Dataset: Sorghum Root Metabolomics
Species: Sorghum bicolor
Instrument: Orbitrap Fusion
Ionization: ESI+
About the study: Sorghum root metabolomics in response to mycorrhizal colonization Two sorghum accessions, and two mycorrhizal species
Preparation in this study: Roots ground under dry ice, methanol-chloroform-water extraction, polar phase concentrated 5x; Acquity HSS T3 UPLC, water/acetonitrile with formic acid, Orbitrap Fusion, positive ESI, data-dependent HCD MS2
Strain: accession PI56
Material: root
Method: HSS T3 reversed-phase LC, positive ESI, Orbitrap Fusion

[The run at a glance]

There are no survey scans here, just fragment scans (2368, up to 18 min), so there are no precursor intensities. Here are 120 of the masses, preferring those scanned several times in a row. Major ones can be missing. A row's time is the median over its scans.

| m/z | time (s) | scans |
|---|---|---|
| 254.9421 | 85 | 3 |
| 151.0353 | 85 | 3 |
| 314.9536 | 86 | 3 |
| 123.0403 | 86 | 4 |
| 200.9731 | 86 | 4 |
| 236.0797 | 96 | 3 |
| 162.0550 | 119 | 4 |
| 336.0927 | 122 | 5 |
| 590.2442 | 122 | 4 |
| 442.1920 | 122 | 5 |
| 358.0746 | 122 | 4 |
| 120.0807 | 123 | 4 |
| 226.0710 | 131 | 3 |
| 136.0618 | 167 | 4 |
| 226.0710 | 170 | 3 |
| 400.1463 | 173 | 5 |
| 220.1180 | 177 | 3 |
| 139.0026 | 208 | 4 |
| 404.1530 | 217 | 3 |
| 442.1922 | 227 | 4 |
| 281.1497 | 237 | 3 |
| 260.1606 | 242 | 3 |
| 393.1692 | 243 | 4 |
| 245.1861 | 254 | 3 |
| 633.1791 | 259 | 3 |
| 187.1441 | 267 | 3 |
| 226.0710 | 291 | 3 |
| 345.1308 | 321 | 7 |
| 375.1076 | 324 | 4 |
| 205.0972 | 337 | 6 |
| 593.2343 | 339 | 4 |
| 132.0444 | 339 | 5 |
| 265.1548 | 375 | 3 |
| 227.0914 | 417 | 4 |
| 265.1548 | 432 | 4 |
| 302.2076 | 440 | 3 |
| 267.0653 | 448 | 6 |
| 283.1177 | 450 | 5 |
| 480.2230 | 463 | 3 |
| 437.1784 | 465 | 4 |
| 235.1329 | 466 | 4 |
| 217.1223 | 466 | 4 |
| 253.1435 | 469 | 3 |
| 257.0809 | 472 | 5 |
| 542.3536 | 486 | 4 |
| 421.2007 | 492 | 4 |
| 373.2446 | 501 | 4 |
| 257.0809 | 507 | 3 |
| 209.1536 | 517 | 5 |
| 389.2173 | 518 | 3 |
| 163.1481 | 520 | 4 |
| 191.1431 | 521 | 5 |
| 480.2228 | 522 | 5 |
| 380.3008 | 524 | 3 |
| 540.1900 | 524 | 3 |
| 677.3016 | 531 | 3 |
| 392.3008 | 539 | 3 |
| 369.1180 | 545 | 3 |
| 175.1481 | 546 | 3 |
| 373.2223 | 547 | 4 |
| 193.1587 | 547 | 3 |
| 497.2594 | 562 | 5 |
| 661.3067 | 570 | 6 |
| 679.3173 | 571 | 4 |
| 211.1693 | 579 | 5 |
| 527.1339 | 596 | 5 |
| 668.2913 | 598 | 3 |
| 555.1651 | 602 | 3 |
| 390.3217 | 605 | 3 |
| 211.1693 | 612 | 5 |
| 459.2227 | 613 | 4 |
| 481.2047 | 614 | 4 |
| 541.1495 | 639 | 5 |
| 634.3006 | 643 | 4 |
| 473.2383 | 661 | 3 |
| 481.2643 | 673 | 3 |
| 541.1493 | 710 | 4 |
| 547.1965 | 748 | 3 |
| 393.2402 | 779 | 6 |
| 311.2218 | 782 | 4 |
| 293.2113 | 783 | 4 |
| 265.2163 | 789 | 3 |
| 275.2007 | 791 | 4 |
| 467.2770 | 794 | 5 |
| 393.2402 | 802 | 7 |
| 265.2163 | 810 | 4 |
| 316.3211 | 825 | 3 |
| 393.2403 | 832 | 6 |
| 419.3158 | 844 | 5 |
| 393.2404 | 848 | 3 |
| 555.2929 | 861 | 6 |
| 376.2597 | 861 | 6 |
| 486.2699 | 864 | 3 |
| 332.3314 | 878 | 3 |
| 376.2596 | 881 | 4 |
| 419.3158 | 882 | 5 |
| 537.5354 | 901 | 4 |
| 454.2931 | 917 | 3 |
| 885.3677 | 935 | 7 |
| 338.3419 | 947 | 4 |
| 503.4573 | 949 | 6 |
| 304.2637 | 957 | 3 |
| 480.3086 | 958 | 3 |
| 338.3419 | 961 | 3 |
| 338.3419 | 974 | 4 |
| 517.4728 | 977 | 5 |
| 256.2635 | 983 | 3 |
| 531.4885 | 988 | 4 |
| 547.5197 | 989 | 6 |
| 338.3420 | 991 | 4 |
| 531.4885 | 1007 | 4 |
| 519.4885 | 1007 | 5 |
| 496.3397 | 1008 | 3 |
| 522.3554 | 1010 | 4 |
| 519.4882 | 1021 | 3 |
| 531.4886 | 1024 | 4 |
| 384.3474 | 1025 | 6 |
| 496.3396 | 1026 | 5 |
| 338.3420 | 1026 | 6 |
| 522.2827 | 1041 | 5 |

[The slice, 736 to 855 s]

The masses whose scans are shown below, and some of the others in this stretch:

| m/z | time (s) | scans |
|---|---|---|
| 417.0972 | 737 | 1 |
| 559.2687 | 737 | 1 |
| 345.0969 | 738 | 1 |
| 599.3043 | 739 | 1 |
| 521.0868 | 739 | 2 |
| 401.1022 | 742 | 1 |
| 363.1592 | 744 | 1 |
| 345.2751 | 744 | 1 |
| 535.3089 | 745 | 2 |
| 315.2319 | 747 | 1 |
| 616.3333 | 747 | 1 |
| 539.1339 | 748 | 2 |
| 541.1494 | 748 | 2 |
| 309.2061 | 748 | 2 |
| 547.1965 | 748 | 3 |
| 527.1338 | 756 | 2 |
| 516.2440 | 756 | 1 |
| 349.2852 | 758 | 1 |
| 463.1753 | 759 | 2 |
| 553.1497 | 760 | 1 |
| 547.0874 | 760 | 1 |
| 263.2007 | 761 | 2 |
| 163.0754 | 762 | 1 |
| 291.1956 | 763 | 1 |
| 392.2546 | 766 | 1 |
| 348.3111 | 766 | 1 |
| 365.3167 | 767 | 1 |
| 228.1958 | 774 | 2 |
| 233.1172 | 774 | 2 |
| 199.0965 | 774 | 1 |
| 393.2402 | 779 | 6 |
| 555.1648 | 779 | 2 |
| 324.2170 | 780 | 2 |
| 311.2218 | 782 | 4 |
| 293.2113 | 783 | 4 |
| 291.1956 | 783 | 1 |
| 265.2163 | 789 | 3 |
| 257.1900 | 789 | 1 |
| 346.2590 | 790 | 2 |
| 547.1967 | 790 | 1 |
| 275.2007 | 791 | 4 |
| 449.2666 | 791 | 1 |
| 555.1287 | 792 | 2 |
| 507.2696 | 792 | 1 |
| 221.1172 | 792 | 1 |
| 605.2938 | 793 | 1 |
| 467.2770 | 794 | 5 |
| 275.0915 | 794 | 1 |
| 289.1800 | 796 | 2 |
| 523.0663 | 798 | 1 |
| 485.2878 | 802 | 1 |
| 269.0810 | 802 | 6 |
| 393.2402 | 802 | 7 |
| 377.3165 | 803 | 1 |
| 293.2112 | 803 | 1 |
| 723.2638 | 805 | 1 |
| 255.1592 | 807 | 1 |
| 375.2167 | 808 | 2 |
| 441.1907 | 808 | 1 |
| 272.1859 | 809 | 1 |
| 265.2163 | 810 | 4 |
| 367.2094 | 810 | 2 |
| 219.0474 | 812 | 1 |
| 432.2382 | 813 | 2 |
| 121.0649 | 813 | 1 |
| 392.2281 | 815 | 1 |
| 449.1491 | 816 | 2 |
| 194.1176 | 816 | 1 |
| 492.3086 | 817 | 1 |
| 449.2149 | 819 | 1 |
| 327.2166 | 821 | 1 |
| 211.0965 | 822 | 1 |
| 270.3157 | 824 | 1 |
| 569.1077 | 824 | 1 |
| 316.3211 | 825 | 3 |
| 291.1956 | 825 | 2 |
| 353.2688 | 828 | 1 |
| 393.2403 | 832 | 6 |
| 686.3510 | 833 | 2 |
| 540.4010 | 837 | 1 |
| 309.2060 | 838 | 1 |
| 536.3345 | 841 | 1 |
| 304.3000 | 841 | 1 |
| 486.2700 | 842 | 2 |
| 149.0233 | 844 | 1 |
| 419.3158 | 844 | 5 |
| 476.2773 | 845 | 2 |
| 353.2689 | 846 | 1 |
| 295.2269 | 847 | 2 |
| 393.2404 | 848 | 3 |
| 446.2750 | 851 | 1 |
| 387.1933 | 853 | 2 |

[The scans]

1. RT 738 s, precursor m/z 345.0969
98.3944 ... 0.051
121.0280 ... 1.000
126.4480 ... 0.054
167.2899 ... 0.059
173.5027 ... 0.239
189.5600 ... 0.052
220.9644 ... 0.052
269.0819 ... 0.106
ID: Best ion formula, uncertain: C18H17O7+. (p = 0.89).
Fragment ions: 121.0280 C7H5O2+

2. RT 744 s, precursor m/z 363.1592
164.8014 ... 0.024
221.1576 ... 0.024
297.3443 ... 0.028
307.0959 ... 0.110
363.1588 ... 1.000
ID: Best ion formula, uncertain: C23H23O4+. (p = 0.61).
Fragment ions: 307.0959 C19H15O4+; 363.1588 C23H23O4+ precursor

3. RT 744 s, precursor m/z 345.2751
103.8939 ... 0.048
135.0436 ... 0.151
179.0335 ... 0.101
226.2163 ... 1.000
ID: Best ion formula, uncertain: C18H37N2O4+. (p = 0.64).
Fragment ions: 135.0436 C8H7O2+; 226.2163 C14H28NO+
Chance of each structure for C18H36N2O4 [M+H]+: CCCCCCCCCCCC(=O)NCCN(CCO)CC(=O)O 35%; something else 65%

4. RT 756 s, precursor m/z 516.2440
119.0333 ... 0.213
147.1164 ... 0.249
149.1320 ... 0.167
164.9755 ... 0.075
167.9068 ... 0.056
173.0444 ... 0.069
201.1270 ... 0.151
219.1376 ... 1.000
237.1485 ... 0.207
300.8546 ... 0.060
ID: Likely formula C24H34O11 ([M+NH4]+, ion C24H38NO11+). (p = 0.90).
Fragment ions: 119.0333 C4H7O4+; 147.1164 C11H15+; 149.1320 C11H17+; 173.0444 C7H9O5+; 201.1270 C14H17O+; 219.1376 C14H19O2+; 237.1485 C14H21O3+

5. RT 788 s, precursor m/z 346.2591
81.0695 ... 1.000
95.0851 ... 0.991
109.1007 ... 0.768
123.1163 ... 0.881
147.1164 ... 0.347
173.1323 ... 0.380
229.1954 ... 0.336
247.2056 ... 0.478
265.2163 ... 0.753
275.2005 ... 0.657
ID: Likely formula C18H32O5 ([M+NH4]+, ion C18H36NO5+). (p = 0.99). Likely class: Fatty Acyls.
Fragment ions: 81.0695 C6H9+; 95.0851 C7H11+; 109.1007 C8H13+; 123.1163 C9H15+; 147.1164 C11H15+; 173.1323 C13H17+; 229.1954 C17H25+; 247.2056 C17H27O+; 265.2163 C17H29O2+; 275.2005 C18H27O2+

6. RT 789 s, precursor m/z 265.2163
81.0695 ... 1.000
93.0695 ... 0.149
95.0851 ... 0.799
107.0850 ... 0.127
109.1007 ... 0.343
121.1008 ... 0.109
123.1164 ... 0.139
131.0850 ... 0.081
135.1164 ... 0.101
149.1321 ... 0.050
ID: Ion formula C17H29O2+; adduct and structure open. (p = 1.00).
Fragment ions: 81.0695 C6H9+; 93.0695 C7H9+; 95.0851 C7H11+; 107.0850 C8H11+; 109.1007 C8H13+; 121.1008 C9H13+; 123.1164 C9H15+; 131.0850 C10H11+; 135.1164 C10H15+; 149.1321 C11H17+

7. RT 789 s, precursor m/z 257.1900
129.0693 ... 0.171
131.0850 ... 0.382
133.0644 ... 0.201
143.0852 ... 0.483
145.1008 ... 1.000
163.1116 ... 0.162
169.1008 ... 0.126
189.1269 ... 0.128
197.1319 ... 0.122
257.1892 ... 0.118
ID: Ion formula C18H25O+; adduct and structure open. (p = 0.99).
Fragment ions: 129.0693 C10H9+; 131.0850 C10H11+; 133.0644 C9H9O+; 143.0852 C11H11+; 145.1008 C11H13+; 163.1116 C11H15O+; 169.1008 C13H13+; 189.1269 C13H17O+; 197.1319 C15H17+; 257.1892 C18H25O+ precursor

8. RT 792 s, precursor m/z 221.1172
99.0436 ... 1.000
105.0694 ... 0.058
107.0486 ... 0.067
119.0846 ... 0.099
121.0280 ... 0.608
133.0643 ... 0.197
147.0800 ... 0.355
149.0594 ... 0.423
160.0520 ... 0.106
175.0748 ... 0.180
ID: Likely formula C13H16O3 ([M+H]+, ion C13H17O3+). (p = 0.98).
Fragment ions: 99.0436 C5H7O2+; 105.0694 C8H9+; 107.0486 C7H7O+; 119.0846 C9H11+; 121.0280 C7H5O2+; 133.0643 C9H9O+; 147.0800 C10H11O+; 149.0594 C9H9O2+; 160.0520 C10H8O2+•; 175.0748 C11H11O2+
Chance of each structure for C13H16O3 [M+H]+: 1-(4-ethoxyphenyl)pentane-1,4-dione, CCOc1ccc(C(=O)CCC(C)=O)cc1 45%; 5-(4-ethoxyphenyl)-5-methyloxolan-2-one, CCOc1ccc(C2(C)CCC(=O)O2)cc1 15%; something else 40%

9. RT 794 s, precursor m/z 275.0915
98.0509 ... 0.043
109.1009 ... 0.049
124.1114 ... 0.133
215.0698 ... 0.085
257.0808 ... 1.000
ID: Likely formula C15H14O5 ([M+H]+, ion C15H15O5+). (p = 0.89).
Fragment ions: 215.0698 C13H11O3+; 257.0808 C15H13O4+
Chance of each structure for C15H14O5 [M+H]+: 10-deoxygerfelin, Cc1cc(O)cc(Oc2cc(C)c(C(=O)O)c(O)c2)c1 28%; something else 72%

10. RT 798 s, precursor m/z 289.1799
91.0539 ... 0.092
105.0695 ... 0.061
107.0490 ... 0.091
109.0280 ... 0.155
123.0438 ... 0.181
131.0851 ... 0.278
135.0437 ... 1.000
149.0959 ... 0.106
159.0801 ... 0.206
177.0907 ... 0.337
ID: Ion formula C18H25O3+; adduct and structure open. (p = 1.00).
Fragment ions: 91.0539 C7H7+; 105.0695 C8H9+; 107.0490 C7H7O+; 109.0280 C6H5O2+; 123.0438 C7H7O2+; 131.0851 C10H11+; 135.0437 C8H7O2+; 149.0959 C10H13O+; 159.0801 C11H11O+; 177.0907 C11H13O2+

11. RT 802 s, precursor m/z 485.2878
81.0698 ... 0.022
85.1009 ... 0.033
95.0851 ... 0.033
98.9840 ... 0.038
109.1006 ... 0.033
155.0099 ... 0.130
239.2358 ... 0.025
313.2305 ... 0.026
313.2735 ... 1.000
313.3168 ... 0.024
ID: Tentative: LPG 16:0 (C22H45O9P, [M+H]+). Branching and the place of the chain on the backbone are not determined. Class: lysophosphatidylglycerol.
Fragment ions: 109.1006 C8H13+; 155.0099 C3H8O5P+; 239.2358 C16H31O+; 313.2735 C19H37O3+

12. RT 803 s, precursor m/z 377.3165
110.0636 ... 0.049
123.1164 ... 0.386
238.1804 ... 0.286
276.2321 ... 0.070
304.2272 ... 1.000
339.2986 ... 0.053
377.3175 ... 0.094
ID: Likely formula C23H40N2O2 ([M+H]+, ion C23H41N2O2+). (p = 0.94).
Fragment ions: 123.1164 C9H15+; 238.1804 C14H24NO2+; 276.2321 C18H30NO+; 304.2272 C19H30NO2+; 377.3175 C23H41N2O2+ precursor

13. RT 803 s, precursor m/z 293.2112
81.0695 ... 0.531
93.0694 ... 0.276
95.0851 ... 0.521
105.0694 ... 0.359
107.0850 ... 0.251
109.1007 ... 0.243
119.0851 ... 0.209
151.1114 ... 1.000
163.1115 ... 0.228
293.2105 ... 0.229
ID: Ion formula C18H29O3+; adduct and structure open. (p = 1.00).
Fragment ions: 81.0695 C6H9+; 93.0694 C7H9+; 95.0851 C7H11+; 105.0694 C8H9+; 107.0850 C8H11+; 109.1007 C8H13+; 119.0851 C9H11+; 151.1114 C10H15O+; 163.1115 C11H15O+; 293.2105 C18H29O3+ precursor

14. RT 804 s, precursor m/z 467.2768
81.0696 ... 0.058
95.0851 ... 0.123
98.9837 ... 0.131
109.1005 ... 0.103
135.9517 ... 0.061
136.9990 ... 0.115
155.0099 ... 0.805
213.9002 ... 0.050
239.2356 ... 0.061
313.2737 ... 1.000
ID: Ion formula C22H44O8P+; adduct and structure open. (p = 0.95). Likely class: Glycerophospholipids.
Fragment ions: 81.0696 C6H9+; 95.0851 C7H11+; 98.9837 H4O4P+; 109.1005 C8H13+; 136.9990 C3H6O4P+; 155.0099 C3H8O5P+; 239.2356 C16H31O+; 313.2737 C19H37O3+

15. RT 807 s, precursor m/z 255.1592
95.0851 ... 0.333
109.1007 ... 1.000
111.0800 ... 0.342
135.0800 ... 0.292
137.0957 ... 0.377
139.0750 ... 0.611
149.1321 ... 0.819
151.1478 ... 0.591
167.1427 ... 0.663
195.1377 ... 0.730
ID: Ion formula C14H23O4+; adduct and structure open. (p = 1.00).
Fragment ions: 95.0851 C7H11+; 109.1007 C8H13+; 111.0800 C7H11O+; 135.0800 C9H11O+; 137.0957 C9H13O+; 139.0750 C8H11O2+; 149.1321 C11H17+; 151.1478 C11H19+; 167.1427 C11H19O+; 195.1377 C12H19O2+

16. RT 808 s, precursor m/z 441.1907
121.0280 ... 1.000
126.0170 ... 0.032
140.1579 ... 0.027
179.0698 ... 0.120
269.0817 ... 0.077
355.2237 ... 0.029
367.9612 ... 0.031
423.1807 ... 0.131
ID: Ion formula C25H29O7+; adduct and structure open. (p = 0.97).
Fragment ions: 121.0280 C7H5O2+; 179.0698 C10H11O3+

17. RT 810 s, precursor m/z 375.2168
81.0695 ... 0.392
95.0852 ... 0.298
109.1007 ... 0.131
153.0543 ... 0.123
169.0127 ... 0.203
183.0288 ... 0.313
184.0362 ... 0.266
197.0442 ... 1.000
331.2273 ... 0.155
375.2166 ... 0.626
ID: Ion formula C22H31O5+; adduct and structure open. (p = 0.99).
Fragment ions: 81.0695 C6H9+; 95.0852 C7H11+; 109.1007 C8H13+; 153.0543 C8H9O3+; 169.0127 C7H5O5+; 183.0288 C8H7O5+; 184.0362 C8H8O5+•; 197.0442 C9H9O5+; 375.2166 C22H31O5+ precursor

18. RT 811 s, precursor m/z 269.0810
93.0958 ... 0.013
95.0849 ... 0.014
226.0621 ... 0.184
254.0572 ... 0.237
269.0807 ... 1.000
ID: Likely formula C16H12O4 ([M+H]+, ion C16H13O4+). (p = 0.92). Likely class: Flavonoids.
Fragment ions: 226.0621 C14H10O3+•; 254.0572 C15H10O4+•; 269.0807 C16H13O4+ precursor
Chance of each structure for C16H12O4 [M+H]+: Tectochrysin, COc1cc(O)c2c(=O)cc(-c3ccccc3)oc2c1 11%; Trigraecum, COc1cc2c(=O)cc(-c3ccccc3)oc2cc1O 4%; something else 85%

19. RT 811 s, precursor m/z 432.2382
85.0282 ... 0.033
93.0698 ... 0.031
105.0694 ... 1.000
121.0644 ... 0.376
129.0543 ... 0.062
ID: Best ion formula, uncertain: C24H34NO6+. (p = 0.85).
Fragment ions: 105.0694 C8H9+; 121.0644 C8H9O+; 129.0543 C6H9O3+

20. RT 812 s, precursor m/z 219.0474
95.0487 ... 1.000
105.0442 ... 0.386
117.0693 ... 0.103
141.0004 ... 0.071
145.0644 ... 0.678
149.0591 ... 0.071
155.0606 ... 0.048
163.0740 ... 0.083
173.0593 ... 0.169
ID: C12H10O2S, seen as [M+H]+; assigned to Diphenylsulfone, O=S(=O)(c1ccccc1)c1ccccc1. (p = 0.96). Likely class: Benzene and substituted derivatives.
Fragment ions: 95.0487 C6H7O+; 117.0693 C9H9+; 141.0004 C6H5O2S+ (piece *S(=O)(=O)c1ccccc1); 145.0644 C10H9O+; 149.0591 C9H9O2+; 173.0593 C11H9O2+
Chance of each structure for C12H10O2S [M+H]+: Diphenylsulfone, O=S(=O)(c1ccccc1)c1ccccc1 96%; something else 4%

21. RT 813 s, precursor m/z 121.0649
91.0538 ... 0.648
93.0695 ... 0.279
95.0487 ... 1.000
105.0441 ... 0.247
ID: Ion formula C8H9O+; adduct and structure open. (p = 1.00). Likely class: Benzene and substituted derivatives. May be an in-source fragment.
Fragment ions: 91.0538 C7H7+; 93.0695 C7H9+; 95.0487 C6H7O+

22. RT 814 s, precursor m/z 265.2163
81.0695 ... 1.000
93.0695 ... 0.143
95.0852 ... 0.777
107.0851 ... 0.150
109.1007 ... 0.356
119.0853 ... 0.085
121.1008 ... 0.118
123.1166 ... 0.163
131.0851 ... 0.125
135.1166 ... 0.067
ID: Ion formula C17H29O2+; adduct and structure open. (p = 1.00).
Fragment ions: 81.0695 C6H9+; 93.0695 C7H9+; 95.0852 C7H11+; 107.0851 C8H11+; 109.1007 C8H13+; 119.0853 C9H11+; 121.1008 C9H13+; 123.1166 C9H15+; 131.0851 C10H11+; 135.1166 C10H15+

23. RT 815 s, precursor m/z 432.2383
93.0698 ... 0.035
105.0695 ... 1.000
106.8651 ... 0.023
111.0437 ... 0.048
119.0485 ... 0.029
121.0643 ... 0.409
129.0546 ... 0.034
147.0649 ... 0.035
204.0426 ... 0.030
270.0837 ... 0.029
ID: Likely formula C24H30O6 ([M+NH4]+, ion C24H34NO6+). (p = 0.98).
Fragment ions: 105.0695 C8H9+; 111.0437 C6H7O2+; 121.0643 C8H9O+

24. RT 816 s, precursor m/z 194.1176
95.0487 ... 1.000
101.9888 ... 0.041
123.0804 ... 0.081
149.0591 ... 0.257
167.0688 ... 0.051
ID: Ion formula C11H16NO2+; adduct and structure open. (p = 1.00).
Fragment ions: 95.0487 C6H7O+; 123.0804 C8H11O+; 149.0591 C9H9O2+

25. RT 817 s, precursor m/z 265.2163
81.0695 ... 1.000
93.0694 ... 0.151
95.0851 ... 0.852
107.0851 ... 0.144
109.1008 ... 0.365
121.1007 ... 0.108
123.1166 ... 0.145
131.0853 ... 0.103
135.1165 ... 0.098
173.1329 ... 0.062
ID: Ion formula C17H29O2+; adduct and structure open. (p = 1.00).
Fragment ions: 81.0695 C6H9+; 93.0694 C7H9+; 95.0851 C7H11+; 107.0851 C8H11+; 109.1008 C8H13+; 121.1007 C9H13+; 123.1166 C9H15+; 131.0853 C10H11+; 135.1165 C10H15+

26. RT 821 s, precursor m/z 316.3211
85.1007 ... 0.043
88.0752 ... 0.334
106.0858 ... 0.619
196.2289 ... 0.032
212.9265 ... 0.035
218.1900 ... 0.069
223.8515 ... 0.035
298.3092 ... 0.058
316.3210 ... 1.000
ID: Ion formula C19H42NO2+; adduct and structure open. (p = 1.00).
Fragment ions: 85.1007 C6H13+; 298.3092 C19H40NO+; 316.3210 C19H42NO2+ precursor

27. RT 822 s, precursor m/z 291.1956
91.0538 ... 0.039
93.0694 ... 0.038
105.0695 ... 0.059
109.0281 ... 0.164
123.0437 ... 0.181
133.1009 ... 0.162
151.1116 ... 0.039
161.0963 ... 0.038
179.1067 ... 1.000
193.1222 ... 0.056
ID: Ion formula C18H27O3+; adduct and structure open. (p = 1.00).
Fragment ions: 105.0695 C8H9+; 109.0281 C6H5O2+; 123.0437 C7H7O2+; 133.1009 C10H13+; 179.1067 C11H15O2+; 193.1222 C12H17O2+

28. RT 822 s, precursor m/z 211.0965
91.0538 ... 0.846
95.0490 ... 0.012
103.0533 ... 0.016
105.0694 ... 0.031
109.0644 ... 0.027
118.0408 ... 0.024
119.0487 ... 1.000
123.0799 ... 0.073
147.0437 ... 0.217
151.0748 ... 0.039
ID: Likely formula C11H14O4 ([M+H]+, ion C11H15O4+). (p = 0.96).
Fragment ions: 91.0538 C7H7+; 119.0487 C8H7O+; 123.0799 C8H11O+; 147.0437 C9H7O2+
Chance of each structure for C11H14O4 [M+H]+: methyl 3-(5-methoxy-4-oxocyclohex-2-en-1-yl)prop-2-enoate, COC(=O)C=CC1C=CC(=O)C(OC)C1 9%; COC(=O)C=CC1CC1C=CC(=O)OC 4%; something else 87%

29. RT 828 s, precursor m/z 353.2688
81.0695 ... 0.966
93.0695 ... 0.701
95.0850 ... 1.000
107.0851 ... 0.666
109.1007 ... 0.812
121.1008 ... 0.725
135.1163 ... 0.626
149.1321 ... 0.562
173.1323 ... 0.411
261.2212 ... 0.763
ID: Lipid MG 18:3 (C21H36O4, [M+H]+); chains and positions are not fixed. (p = 0.92).
Fragment ions: 81.0695 C6H9+; 93.0695 C7H9+; 95.0850 C7H11+; 107.0851 C8H11+; 109.1007 C8H13+; 121.1008 C9H13+; 135.1163 C10H15+; 149.1321 C11H17+; 173.1323 C13H17+; 261.2212 C18H29O+

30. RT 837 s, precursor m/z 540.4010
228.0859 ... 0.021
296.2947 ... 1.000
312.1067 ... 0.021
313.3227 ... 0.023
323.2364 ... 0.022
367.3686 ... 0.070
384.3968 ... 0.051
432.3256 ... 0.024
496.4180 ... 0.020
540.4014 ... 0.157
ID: Best ion formula, uncertain: C29H54N3O6+. (p = 0.61).
Fragment ions: 296.2947 C19H38NO+; 540.4014 C29H54N3O6+ precursor

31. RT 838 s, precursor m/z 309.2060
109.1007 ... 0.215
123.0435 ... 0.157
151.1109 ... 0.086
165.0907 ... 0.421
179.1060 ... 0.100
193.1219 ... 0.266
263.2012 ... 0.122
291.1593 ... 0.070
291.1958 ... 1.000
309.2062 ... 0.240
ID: Ion formula C18H29O4+; adduct and structure open. (p = 1.00).
Fragment ions: 109.1007 C8H13+; 123.0435 C7H7O2+; 151.1109 C10H15O+; 165.0907 C10H13O2+; 179.1060 C11H15O2+; 193.1219 C12H17O2+; 309.2062 C18H29O4+ precursor

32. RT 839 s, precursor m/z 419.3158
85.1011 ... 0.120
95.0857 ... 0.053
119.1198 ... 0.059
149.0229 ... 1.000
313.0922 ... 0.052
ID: Likely formula C26H42O4 ([M+H]+, ion C26H43O4+). (p = 0.77). Likely class: Benzene and substituted derivatives.
Fragment ions: 85.1011 C6H13+; 95.0857 C7H11+; 149.0229 C8H5O3+

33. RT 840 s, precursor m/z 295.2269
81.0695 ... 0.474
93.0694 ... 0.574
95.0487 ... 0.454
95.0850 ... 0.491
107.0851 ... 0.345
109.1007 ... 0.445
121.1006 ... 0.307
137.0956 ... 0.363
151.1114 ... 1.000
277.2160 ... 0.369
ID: Ion formula C18H31O3+; adduct and structure open. (p = 1.00).
Fragment ions: 81.0695 C6H9+; 93.0694 C7H9+; 95.0487 C6H7O+; 95.0850 C7H11+; 107.0851 C8H11+; 109.1007 C8H13+; 121.1006 C9H13+; 137.0956 C9H13O+; 151.1114 C10H15O+; 277.2160 C18H29O2+

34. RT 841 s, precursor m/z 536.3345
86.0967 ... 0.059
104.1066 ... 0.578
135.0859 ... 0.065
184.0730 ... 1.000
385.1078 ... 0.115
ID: Tentatively the lipid LPC 18:2;O (C26H50NO8P, [M+H]+). (p = 0.94).
Fragment ions: 86.0967 C5H12N+; 104.1066 C5H14NO+; 184.0730 C5H15NO4P+

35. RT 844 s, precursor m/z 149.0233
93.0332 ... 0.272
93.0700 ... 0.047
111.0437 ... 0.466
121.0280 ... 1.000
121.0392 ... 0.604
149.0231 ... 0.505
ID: Ion formula C8H5O3+; adduct and structure open. May be an in-source fragment. (p = 1.00).
Fragment ions: 93.0332 C6H5O+; 121.0280 C7H5O2+; 149.0231 C8H5O3+ precursor

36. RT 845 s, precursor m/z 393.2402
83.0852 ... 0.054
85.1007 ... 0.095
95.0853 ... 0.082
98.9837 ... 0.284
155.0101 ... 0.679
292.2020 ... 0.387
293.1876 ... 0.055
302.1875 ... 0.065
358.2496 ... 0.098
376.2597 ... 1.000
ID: Best ion formula, uncertain: C19H38O6P+. (p = 0.66).
Fragment ions: 83.0852 C6H11+; 85.1007 C6H13+; 95.0853 C7H11+; 98.9837 H4O4P+; 155.0101 C3H8O5P+; 292.2020 C18H28O3+•; 293.1876 C14H30O4P+
Chance of each structure for C19H37O6P [M+H]+: CPA(16:0/0:0), CCCCCCCCCCCCCCCC(=O)OCC1COP(=O)(O)O1 45%; something else 55%

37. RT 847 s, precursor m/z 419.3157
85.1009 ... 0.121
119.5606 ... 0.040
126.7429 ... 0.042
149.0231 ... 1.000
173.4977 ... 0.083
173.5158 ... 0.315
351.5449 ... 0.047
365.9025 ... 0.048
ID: Likely formula C26H42O4 ([M+H]+, ion C26H43O4+). (p = 0.77). Likely class: Benzene and substituted derivatives.
Fragment ions: 85.1009 C6H13+; 149.0231 C8H5O3+

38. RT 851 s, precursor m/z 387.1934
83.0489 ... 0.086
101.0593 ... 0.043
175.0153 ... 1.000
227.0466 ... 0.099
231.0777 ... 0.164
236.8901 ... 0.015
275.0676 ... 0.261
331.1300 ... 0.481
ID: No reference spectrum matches. Formula candidates: C19H32O6P+ 0.51. If right, neutral C19H31O6P, [M+H]+. Assuming C19H32O6P+: fragments: 331.1300 C15H24O6P+, 275.0676 C11H16O6P+, 231.0777 C10H16O4P+, 227.0466 C10H12O4P+, 175.0153 C6H8O4P+, 101.0593 C5H9O2+, 83.0489 C5H7O+. Neutral losses: C4H8 to 331.1300.

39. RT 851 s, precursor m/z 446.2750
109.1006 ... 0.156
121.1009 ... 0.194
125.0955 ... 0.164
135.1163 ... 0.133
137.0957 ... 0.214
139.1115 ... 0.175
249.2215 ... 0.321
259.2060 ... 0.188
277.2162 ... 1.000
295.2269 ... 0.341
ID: Best ion formula, uncertain: C22H40NO8+. (p = 0.55).
Fragment ions: 109.1006 C8H13+; 121.1009 C9H13+; 125.0955 C8H13O+; 135.1163 C10H15+; 137.0957 C9H13O+; 139.1115 C9H15O+; 249.2215 C17H29O+; 277.2162 C18H29O2+; 295.2269 C18H31O3+

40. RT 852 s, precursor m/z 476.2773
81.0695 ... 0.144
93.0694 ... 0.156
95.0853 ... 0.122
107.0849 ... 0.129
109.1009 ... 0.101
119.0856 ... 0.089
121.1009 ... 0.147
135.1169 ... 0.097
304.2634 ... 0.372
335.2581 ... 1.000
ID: LPE 18:3, C23H42NO7P, [M+H]+; lysophosphatidylethanolamine by its class-specific fragments.
Fragment ions: 81.0695 C6H9+; 93.0694 C7H9+; 95.0853 C7H11+; 107.0849 C8H11+; 109.1009 C8H13+; 119.0856 C9H11+; 121.1009 C9H13+; 135.1169 C10H15+; 304.2634 C20H34NO+

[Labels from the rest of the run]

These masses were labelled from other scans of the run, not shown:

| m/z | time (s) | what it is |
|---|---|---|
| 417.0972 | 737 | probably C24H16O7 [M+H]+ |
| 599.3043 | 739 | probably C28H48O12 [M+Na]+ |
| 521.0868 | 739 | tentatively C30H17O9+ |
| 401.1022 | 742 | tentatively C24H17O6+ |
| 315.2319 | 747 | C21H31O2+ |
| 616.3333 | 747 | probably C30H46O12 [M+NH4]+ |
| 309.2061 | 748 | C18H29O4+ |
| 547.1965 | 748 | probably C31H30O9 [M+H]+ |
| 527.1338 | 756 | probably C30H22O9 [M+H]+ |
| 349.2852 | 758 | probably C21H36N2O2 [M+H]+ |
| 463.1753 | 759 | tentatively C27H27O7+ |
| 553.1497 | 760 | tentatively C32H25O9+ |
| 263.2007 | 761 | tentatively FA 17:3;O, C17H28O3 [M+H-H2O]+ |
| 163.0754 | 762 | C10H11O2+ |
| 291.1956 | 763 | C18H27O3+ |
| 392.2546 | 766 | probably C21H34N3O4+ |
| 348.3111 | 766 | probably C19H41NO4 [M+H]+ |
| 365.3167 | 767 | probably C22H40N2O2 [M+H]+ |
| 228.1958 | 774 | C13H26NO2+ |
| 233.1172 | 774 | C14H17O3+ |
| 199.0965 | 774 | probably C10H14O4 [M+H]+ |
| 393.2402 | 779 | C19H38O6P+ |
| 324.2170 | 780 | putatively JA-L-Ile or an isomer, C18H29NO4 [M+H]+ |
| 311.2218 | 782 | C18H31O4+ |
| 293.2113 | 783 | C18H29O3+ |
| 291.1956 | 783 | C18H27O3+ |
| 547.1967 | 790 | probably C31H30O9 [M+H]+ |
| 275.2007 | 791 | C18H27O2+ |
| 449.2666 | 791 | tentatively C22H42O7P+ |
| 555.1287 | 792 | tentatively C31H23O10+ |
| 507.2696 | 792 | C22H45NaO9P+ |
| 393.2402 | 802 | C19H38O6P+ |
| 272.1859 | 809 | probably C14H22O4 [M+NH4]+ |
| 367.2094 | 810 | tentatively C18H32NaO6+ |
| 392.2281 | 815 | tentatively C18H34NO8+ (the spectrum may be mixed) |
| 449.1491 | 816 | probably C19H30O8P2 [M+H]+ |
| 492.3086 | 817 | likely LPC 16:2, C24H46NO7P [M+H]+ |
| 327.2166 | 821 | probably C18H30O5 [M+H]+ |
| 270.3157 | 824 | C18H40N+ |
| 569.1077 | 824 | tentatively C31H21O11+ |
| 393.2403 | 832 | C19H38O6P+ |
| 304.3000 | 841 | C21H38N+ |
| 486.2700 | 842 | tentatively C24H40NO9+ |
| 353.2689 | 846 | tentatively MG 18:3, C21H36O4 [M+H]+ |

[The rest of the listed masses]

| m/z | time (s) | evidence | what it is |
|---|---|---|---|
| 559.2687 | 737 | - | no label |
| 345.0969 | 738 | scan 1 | tentatively C18H17O7+ |
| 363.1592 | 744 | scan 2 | tentatively C23H23O4+ |
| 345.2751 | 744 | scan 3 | tentatively C18H37N2O4+ |
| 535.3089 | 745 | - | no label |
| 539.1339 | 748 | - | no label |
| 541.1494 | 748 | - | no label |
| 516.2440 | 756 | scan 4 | probably C24H34O11 [M+NH4]+ |
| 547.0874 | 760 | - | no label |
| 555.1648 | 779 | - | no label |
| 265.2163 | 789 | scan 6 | C17H29O2+ |
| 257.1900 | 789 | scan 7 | C18H25O+ |
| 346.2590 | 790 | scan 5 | probably C18H32O5 [M+NH4]+ |
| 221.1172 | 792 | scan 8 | probably C13H16O3 [M+H]+ |
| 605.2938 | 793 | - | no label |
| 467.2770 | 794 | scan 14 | C22H44O8P+ |
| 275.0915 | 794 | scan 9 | probably C15H14O5 [M+H]+ |
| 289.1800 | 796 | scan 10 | C18H25O3+ |
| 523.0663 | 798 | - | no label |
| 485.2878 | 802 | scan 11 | tentatively LPG 16:0 or an isomer, C22H45O9P [M+H]+ |
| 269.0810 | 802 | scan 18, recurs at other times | probably C16H12O4 [M+H]+ (perhaps background, or a peak's tail) |
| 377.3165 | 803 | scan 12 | probably C23H40N2O2 [M+H]+ |
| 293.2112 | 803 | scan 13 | C18H29O3+ |
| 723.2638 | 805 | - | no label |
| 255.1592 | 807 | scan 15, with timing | probably [M+H]+ of the molecule that gives 272.1859 (C14H22O4) |
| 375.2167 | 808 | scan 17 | C22H31O5+ |
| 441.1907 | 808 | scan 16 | C25H29O7+ |
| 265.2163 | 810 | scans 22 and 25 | C17H29O2+ |
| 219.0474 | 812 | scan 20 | Diphenylsulfone, C12H10O2S [M+H]+, usually a lab contaminant |
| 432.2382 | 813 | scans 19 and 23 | probably C24H30O6 [M+NH4]+ |
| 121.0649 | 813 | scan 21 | C8H9O+ |
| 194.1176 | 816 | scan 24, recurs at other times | C11H16NO2+ (perhaps background, or a peak's tail) |
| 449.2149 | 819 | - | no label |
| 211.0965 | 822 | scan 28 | probably C11H14O4 [M+H]+ |
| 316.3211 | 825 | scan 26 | C19H42NO2+ |
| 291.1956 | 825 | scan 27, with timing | probably [M+H-2H2O]+ of the molecule that gives 327.2166 (C18H30O5) |
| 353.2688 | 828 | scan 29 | MG 18:3, C21H36O4 [M+H]+ |
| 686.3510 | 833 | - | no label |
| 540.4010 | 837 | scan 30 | tentatively C29H54N3O6+ |
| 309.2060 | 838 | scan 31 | C18H29O4+ |
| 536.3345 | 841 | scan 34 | tentatively LPC 18:2;O, C26H50NO8P [M+H]+ |
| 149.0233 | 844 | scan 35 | C8H5O3+ |
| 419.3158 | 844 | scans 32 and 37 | probably C26H42O4 [M+H]+ |
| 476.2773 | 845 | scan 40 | LPE 18:3, C23H42NO7P [M+H]+ |
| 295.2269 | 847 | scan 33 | C18H31O3+ |
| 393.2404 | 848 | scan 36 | tentatively C19H38O6P+ |
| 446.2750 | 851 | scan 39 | tentatively C22H40NO8+ |
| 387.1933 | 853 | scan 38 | no label |

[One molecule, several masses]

- At 809 s, 2 masses probably come from one molecule, C14H22O4: 272.1859 [M+NH4]+ and 255.1592 [M+H]+.
- At 821 s, 2 masses probably come from one molecule, C18H30O5: 327.2166 [M+H]+ and 291.1956 [M+H-2H2O]+.